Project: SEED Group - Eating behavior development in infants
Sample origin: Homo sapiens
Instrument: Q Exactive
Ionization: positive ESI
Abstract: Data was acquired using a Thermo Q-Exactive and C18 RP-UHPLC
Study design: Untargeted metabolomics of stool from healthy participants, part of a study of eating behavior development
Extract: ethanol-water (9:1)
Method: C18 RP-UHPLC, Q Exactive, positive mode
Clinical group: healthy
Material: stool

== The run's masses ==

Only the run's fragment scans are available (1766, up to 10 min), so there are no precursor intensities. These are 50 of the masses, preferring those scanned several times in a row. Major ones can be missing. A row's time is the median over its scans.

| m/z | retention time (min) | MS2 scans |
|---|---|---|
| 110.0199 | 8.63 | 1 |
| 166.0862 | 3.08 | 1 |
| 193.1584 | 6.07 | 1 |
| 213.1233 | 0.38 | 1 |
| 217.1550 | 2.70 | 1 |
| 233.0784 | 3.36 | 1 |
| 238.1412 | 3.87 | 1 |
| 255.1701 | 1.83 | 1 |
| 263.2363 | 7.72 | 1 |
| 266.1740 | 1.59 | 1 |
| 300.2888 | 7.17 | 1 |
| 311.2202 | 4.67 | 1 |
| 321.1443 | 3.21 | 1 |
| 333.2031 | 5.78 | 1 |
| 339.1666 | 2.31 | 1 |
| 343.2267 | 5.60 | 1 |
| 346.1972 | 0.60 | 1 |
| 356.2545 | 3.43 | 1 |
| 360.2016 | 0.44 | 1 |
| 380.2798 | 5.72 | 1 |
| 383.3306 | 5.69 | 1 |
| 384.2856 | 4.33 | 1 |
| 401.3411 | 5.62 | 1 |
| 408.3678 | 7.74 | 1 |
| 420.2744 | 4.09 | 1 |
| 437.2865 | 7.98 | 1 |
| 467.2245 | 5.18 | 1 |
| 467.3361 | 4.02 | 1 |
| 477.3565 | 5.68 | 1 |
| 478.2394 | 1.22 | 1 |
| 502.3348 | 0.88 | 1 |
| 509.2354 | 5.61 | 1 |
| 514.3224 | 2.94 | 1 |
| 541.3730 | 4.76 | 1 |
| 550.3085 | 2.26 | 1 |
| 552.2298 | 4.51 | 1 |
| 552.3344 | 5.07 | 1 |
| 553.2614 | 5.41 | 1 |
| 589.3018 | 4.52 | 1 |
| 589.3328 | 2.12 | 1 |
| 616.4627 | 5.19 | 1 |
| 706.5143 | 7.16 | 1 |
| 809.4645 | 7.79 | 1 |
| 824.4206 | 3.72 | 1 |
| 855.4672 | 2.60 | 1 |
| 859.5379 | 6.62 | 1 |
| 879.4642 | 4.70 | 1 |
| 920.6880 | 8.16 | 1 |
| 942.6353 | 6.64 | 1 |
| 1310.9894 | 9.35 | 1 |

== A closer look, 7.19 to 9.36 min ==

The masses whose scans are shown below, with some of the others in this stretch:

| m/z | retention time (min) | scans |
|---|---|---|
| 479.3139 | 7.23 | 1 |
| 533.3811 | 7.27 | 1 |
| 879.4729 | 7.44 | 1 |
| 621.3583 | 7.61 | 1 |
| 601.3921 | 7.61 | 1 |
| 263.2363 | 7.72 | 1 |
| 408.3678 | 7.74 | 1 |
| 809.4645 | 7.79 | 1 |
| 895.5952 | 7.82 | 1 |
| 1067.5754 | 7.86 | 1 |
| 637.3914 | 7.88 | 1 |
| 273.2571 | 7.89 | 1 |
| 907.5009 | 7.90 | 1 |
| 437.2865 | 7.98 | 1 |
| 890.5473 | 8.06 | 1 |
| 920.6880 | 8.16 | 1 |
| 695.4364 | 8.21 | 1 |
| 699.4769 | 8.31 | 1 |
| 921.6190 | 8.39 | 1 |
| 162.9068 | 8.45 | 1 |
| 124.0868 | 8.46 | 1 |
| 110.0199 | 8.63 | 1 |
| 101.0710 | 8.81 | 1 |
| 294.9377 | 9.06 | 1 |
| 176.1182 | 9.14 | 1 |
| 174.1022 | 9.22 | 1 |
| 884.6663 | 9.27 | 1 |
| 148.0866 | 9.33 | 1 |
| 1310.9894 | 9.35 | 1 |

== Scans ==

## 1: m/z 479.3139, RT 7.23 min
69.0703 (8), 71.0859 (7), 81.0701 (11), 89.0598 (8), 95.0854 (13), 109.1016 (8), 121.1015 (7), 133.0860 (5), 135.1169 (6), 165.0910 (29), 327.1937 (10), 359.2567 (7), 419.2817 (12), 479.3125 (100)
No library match. Ranked ion formulas (unconfirmed): C23H47N2O6S+ 0.12. By mass alone: 109.1016 C8H13+, 95.0854 C7H11+, 89.0598 C4H9O2+, 81.0701 C6H9+, 69.0703 C5H9+.

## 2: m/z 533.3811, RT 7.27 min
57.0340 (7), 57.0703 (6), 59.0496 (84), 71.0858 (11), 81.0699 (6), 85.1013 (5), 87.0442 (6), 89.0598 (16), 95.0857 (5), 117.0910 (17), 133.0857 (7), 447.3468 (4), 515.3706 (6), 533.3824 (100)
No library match. Ranked ion formulas (unconfirmed): C32H53O6+ 0.73; C30H54NaO6+ 0.13; C27H53N2O8+ 0.11. The first would be C32H52O6 as [M+H]+. If C32H53O6+: assigned ions: 117.0910 C6H13O2+, 87.0442 C4H7O2+, 71.0858 C5H11+, 59.0496 C3H7O+, 57.0703 C4H9+, 57.0340 C3H5O+.

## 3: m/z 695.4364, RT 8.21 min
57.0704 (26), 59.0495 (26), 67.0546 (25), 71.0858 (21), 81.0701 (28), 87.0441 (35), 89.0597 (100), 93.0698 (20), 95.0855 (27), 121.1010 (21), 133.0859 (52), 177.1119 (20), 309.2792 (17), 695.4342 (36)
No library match. Ranked ion formulas (unconfirmed): C38H63O11+ 0.67. The first would be C38H62O11 as [M+H]+. If C38H63O11+: fragments: 95.0855 C7H11+, 87.0441 C4H7O2+, 81.0701 C6H9+, 67.0546 C5H7+, 59.0495 C3H7O+, 57.0704 C4H9+.

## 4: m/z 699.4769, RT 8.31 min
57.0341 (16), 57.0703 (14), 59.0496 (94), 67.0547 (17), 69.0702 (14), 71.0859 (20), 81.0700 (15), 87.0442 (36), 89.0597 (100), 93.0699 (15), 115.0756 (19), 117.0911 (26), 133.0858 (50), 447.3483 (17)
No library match. No formula scored well. By mass alone: 117.0911 C6H13O2+, 89.0597 C4H9O2+, 87.0442 C4H7O2+, 71.0859 C5H11+, 59.0496 C3H7O+.

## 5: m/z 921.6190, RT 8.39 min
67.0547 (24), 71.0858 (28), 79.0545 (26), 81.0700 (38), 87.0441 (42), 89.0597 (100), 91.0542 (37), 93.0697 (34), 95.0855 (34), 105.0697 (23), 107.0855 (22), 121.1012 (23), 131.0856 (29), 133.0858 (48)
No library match. No formula scored well. By mass alone: 93.0697 C7H9+, 91.0542 C7H7+, 89.0597 C4H9O2+, 87.0441 C4H7O2+, 81.0700 C6H9+.

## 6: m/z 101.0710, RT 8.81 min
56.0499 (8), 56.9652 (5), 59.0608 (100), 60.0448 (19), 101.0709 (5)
Fragment formulas: 60.0448 C2H6NO+, 59.0608 C2H7N2+, 56.0499 C3H6N+. Likely formula C4H8N2O ([M+H]+, ion C4H9N2O+).
Possible structures for C4H8N2O [M+H]+ (probability): N-(1-aminoethenyl)acetamide, C=C(N)NC(C)=O: 19%; N-(methyliminomethyl)acetamide, CN=CNC(C)=O: 7%; not listed: 74%

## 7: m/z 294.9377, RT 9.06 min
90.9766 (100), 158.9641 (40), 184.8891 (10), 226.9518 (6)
Reads as salt cluster ion.

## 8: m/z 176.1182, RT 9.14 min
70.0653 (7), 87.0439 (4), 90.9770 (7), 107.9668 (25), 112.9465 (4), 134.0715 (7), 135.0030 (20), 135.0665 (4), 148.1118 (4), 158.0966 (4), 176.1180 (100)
Best ion formula, uncertain: C10H14N3+. This spectrum alone may not be enough to confirm it.

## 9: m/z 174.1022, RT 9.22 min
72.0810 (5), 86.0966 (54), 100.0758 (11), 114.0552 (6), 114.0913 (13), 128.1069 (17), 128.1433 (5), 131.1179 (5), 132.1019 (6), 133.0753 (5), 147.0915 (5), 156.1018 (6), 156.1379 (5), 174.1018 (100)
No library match. No formula scored well. By mass alone: 147.0915 C9H11N2+, 133.0753 C8H9N2+, 72.0810 C4H10N+.

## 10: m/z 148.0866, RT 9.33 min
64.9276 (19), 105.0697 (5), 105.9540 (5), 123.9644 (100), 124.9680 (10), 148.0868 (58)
Best ion formula, uncertain: C8H10N3+. This spectrum alone may not be enough to confirm it. Much of the strong signal is not assigned to this ion.

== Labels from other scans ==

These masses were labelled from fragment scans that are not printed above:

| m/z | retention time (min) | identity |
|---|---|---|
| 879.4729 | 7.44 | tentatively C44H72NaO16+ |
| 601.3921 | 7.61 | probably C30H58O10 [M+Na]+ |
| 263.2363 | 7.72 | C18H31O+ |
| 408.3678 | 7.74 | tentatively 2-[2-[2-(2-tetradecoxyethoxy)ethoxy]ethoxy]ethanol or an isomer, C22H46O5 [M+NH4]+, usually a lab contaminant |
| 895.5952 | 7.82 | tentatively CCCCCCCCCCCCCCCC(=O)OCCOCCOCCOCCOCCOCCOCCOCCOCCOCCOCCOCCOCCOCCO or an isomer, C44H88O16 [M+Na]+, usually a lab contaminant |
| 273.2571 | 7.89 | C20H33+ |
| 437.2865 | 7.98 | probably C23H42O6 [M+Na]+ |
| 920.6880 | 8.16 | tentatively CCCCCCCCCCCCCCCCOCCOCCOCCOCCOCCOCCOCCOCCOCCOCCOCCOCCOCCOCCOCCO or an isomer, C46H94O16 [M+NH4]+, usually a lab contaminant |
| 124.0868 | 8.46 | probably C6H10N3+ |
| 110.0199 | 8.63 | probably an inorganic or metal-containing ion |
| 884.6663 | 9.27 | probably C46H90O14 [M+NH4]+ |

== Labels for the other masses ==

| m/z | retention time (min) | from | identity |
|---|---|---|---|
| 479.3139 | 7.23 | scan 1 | unknown |
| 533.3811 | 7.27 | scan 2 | unknown |
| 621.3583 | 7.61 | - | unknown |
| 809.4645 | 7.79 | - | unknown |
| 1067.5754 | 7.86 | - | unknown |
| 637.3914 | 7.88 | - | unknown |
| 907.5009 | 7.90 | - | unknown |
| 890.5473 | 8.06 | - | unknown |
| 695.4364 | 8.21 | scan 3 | unknown |
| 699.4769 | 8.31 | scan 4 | unknown |
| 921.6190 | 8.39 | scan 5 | unknown |
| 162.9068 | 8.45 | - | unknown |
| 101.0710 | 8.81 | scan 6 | probably C4H8N2O [M+H]+ |
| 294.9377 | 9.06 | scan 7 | probably a salt cluster ion |
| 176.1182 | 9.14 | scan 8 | tentatively C10H14N3+ |
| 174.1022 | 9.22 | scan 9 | unknown |
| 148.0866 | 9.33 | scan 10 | tentatively C8H10N3+ (the spectrum may be mixed) |
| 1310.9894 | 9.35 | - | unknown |